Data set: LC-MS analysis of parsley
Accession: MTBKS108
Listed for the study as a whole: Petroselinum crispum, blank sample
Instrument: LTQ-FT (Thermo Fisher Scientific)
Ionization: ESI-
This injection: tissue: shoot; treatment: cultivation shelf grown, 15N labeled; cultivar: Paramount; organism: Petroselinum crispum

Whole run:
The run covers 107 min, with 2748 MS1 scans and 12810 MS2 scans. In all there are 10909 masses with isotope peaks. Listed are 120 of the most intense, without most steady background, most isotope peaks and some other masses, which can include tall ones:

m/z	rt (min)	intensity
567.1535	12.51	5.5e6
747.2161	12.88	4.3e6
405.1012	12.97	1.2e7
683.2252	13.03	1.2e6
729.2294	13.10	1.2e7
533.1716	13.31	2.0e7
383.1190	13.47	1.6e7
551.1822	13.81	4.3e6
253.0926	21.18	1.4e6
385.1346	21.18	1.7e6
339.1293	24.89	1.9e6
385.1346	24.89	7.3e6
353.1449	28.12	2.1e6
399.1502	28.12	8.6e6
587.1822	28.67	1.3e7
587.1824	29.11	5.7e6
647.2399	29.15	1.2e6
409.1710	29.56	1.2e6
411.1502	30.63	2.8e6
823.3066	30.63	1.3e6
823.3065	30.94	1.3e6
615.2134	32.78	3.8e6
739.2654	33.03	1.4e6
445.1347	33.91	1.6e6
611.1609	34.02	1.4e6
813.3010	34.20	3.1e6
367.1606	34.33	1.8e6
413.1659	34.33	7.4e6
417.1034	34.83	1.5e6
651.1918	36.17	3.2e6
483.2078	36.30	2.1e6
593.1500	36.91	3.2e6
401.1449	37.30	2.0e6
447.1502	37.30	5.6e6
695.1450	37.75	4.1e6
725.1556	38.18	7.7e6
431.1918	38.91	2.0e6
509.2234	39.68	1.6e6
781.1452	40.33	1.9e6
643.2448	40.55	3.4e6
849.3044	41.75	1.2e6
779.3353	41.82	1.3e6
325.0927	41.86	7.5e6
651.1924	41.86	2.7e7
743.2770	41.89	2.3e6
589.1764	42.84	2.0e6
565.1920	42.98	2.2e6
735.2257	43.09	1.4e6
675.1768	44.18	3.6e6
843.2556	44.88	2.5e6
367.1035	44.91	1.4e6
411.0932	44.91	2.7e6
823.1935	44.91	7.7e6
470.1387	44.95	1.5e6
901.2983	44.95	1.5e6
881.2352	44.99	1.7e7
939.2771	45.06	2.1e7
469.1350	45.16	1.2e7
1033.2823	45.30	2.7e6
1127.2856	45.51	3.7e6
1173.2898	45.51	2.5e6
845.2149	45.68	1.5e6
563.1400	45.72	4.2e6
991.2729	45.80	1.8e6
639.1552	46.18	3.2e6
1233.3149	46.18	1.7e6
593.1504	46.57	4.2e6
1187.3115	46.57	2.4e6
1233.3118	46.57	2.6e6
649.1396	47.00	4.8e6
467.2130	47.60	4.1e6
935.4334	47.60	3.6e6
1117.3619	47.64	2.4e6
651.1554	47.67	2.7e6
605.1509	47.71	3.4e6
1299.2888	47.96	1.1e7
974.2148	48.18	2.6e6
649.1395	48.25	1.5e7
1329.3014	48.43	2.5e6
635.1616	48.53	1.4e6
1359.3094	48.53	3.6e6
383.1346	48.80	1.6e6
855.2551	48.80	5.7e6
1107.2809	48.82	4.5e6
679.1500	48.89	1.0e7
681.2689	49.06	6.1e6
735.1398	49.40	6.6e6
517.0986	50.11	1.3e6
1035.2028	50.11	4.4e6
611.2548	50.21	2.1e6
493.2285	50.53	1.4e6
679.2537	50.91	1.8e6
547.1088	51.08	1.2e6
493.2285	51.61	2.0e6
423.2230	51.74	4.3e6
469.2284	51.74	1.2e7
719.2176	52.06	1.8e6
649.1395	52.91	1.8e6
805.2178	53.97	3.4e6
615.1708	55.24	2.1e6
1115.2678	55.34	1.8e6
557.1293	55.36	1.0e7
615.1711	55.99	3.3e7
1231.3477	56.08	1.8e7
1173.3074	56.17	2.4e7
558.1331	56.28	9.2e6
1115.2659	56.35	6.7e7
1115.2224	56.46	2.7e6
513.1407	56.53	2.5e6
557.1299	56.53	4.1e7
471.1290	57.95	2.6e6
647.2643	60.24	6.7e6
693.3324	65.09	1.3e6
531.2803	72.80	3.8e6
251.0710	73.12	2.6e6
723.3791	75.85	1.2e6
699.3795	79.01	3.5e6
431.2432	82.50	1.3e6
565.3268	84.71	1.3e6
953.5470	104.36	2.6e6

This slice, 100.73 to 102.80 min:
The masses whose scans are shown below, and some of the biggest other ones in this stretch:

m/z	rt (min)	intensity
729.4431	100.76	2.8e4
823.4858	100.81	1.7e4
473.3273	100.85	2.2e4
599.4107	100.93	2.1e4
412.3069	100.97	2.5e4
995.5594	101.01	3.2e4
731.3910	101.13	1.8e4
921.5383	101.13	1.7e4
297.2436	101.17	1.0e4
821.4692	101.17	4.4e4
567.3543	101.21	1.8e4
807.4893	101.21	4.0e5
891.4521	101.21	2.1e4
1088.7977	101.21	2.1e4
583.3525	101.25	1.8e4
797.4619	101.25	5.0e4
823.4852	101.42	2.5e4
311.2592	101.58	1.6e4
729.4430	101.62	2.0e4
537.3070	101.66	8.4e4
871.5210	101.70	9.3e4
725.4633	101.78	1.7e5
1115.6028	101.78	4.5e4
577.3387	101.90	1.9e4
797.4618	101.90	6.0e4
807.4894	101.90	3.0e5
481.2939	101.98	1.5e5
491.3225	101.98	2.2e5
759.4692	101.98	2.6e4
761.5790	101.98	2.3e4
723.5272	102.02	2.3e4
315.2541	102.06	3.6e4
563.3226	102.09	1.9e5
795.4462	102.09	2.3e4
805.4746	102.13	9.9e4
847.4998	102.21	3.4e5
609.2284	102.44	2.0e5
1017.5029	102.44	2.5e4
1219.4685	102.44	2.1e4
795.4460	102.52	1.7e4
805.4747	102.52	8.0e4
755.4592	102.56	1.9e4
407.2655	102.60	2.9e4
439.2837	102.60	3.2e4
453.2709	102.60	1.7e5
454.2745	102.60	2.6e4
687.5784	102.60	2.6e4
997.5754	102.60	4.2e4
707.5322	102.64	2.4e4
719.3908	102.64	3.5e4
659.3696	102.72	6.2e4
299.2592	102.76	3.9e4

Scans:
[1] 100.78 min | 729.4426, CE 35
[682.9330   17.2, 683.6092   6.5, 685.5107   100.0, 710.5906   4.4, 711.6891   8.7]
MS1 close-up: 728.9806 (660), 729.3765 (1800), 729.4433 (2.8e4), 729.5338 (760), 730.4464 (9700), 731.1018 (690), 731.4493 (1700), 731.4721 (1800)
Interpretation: Best ion formula, uncertain: C38H65O13-. Much of the strong signal is not assigned to this ion.

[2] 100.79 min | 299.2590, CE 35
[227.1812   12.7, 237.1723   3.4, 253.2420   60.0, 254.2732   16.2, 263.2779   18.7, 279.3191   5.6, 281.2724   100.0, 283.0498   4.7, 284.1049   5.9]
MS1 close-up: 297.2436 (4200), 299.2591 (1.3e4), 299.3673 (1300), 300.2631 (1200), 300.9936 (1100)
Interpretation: Best ion formula, uncertain: C18H35O3-. Much of the strong signal is not assigned to this ion.

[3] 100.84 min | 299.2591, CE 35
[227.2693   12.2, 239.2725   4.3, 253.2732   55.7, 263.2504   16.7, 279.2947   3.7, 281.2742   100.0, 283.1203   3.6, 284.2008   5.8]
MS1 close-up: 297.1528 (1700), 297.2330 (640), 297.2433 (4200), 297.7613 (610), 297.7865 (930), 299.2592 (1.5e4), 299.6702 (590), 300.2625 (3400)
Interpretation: Best ion formula, uncertain: C18H35O3-. Much of the strong signal is not assigned to this ion.

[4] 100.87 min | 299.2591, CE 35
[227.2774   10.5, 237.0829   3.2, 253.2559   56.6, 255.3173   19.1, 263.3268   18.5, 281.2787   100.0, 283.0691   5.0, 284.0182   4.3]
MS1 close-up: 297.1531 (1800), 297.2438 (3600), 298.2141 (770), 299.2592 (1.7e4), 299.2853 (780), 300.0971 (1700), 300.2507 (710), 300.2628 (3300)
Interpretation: Best ion formula, uncertain: C18H35O3-. This scan alone may not settle the call. Much of the strong signal is not assigned to this ion.

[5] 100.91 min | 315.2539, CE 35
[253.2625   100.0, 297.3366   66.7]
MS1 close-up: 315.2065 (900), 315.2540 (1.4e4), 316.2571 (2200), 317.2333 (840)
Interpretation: Best ion formula, uncertain: C18H35O4-. This scan alone may not settle the call. Much of the strong signal is not assigned to this ion.

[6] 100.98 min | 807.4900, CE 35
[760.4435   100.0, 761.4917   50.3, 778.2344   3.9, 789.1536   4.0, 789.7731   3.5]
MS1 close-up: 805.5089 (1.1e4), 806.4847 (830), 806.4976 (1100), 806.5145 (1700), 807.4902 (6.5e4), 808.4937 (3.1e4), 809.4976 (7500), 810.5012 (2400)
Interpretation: Best ion formula, uncertain: C44H71O13-. Confidence 0.54.
Peak assignments: m/z 760.4435 C42H64O12-•

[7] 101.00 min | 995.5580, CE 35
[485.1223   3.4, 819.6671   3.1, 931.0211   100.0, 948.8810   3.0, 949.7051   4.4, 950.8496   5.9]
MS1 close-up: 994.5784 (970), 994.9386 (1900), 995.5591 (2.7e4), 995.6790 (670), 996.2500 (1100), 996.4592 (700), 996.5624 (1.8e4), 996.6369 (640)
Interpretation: Best ion formula, uncertain: C52H83O18-. Much of the strong signal is not assigned to this ion.

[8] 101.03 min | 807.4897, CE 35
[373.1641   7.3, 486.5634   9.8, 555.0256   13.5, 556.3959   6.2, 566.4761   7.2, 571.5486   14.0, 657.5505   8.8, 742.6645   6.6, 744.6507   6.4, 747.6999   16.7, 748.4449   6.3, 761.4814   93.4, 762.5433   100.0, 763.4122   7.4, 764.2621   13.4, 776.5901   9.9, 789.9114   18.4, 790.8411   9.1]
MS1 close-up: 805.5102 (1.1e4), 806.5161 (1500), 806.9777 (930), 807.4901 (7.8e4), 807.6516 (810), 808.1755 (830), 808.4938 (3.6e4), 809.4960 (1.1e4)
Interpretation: Best ion formula, uncertain: C44H71O13-. Much of the strong signal is not assigned to this ion.

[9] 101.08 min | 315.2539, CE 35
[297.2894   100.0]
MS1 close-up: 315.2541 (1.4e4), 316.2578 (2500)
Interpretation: Best ion formula, uncertain: C18H35O4-. Much of the strong signal is not assigned to this ion.

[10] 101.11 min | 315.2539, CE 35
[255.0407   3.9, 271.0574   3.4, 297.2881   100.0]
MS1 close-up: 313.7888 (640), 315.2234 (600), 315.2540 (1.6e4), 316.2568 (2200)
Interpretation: Best ion formula, uncertain: C18H35O4-. Much of the strong signal is not assigned to this ion.

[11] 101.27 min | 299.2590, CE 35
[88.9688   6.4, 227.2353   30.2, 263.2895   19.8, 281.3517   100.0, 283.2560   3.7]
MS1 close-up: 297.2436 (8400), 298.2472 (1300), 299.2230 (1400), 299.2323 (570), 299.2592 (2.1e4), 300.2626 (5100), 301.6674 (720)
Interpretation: Best ion formula, uncertain: C18H35O3-. Much of the strong signal is not assigned to this ion.

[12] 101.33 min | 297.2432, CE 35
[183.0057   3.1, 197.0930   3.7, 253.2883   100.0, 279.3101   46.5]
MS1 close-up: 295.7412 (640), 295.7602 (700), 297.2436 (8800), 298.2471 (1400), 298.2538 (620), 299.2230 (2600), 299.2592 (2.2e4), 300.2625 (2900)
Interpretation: Best ion formula, uncertain: C18H33O3-. Much of the strong signal is not assigned to this ion.

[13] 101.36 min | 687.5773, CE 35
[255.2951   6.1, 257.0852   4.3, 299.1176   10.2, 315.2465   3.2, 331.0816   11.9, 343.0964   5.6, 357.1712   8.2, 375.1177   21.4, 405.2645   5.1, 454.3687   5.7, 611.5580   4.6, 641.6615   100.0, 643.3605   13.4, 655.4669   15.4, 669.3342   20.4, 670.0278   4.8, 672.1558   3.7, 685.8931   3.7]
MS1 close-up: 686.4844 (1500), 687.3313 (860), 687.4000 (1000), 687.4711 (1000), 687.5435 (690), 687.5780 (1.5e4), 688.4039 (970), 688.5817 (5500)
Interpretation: Best ion formula, uncertain: C40H79O8-. Much of the strong signal is not assigned to this ion.

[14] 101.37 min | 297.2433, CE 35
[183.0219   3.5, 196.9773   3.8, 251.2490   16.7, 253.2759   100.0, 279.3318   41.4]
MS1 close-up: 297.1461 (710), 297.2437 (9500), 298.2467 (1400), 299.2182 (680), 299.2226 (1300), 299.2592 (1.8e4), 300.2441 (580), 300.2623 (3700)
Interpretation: Best ion formula, uncertain: C18H33O3-. Another ion of the same compound would help confirm this. Much of the strong signal is not assigned to this ion.

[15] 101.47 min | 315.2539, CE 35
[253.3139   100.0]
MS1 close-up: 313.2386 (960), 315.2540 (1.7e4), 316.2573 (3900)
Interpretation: Best ion formula, uncertain: C18H35O4-. Much of the strong signal is not assigned to this ion.

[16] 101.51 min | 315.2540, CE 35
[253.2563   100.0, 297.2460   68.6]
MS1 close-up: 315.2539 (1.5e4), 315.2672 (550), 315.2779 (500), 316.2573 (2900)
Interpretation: Best ion formula, uncertain: C18H35O4-. This scan alone may not settle the call. Much of the strong signal is not assigned to this ion.

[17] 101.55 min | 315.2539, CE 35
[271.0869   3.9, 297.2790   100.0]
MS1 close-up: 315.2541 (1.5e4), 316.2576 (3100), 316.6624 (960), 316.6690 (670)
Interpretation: Best ion formula, uncertain: C18H35O4-. Much of the strong signal is not assigned to this ion.

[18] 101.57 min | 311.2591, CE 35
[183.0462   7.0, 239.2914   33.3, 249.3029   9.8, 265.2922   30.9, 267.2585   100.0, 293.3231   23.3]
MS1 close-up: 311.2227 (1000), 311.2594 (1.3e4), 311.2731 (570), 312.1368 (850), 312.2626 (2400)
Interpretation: Best ion formula, uncertain: C19H35O3-. Much of the strong signal is not assigned to this ion.

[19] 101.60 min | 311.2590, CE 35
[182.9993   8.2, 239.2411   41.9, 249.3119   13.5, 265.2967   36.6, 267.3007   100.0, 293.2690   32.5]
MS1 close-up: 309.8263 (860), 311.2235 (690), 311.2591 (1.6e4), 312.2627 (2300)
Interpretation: Best ion formula, uncertain: C19H35O3-. This scan alone may not settle the call. Much of the strong signal is not assigned to this ion.

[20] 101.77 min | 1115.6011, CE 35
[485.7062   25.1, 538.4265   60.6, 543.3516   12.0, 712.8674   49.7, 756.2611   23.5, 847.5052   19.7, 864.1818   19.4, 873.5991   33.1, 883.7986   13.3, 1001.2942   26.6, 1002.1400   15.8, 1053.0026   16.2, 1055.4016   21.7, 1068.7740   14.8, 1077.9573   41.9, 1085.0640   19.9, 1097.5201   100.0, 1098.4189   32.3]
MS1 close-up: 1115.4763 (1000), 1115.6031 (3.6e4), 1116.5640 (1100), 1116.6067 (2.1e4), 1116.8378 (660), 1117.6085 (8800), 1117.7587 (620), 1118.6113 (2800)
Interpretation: Best ion formula, uncertain: C56H91O22-. Much of the strong signal is not assigned to this ion.

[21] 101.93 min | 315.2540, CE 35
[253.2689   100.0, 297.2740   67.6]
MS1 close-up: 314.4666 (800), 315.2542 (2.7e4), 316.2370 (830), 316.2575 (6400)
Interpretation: Best ion formula, uncertain: C18H35O4-. This scan alone may not settle the call. Much of the strong signal is not assigned to this ion.

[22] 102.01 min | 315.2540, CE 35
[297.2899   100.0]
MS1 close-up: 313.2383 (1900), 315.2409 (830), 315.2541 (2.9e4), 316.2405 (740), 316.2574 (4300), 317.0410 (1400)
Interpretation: Best ion formula, uncertain: C18H35O4-. Much of the strong signal is not assigned to this ion.

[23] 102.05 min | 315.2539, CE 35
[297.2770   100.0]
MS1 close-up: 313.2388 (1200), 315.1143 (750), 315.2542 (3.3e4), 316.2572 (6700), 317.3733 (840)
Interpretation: Best ion formula, uncertain: C18H35O4-. Much of the strong signal is not assigned to this ion.

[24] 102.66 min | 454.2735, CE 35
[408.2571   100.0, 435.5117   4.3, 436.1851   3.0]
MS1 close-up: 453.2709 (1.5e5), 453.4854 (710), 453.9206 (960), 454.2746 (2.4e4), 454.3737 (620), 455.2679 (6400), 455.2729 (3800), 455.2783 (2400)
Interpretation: Candidate ion formulas, none certain: C23H40N3O4S-, score 0.45.

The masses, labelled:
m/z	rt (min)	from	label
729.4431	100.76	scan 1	tentatively C38H65O13- (the spectrum may be mixed)
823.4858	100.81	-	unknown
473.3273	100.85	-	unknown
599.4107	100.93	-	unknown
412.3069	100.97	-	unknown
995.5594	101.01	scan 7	tentatively C52H83O18- (the spectrum may be mixed)
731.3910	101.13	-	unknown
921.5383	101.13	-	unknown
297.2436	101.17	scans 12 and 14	tentatively C18H33O3- (the spectrum may be mixed)
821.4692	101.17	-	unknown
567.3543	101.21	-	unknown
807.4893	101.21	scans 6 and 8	tentatively C44H71O13-
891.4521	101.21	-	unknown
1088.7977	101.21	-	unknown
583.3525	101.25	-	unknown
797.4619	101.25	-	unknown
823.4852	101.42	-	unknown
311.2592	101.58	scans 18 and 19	tentatively C19H35O3- (the spectrum may be mixed)
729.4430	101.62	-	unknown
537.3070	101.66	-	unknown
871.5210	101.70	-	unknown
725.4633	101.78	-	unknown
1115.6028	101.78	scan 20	tentatively C56H91O22- (the spectrum may be mixed)
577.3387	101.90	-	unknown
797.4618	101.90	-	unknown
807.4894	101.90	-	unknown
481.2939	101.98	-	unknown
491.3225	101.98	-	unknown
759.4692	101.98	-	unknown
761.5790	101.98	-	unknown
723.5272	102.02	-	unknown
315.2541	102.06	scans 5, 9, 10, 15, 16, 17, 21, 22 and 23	tentatively C18H35O4- (the spectrum may be mixed)
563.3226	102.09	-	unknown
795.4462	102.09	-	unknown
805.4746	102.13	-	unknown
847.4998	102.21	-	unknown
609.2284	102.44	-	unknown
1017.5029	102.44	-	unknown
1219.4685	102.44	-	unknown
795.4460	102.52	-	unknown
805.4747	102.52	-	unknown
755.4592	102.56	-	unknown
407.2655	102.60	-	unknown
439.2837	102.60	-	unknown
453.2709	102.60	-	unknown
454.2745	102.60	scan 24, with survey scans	probably an isotope peak of 453.2709
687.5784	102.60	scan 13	tentatively C40H79O8- (the spectrum may be mixed)
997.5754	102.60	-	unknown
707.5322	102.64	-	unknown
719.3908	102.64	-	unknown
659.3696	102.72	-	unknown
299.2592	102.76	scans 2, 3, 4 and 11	tentatively C18H35O3- (the spectrum may be mixed)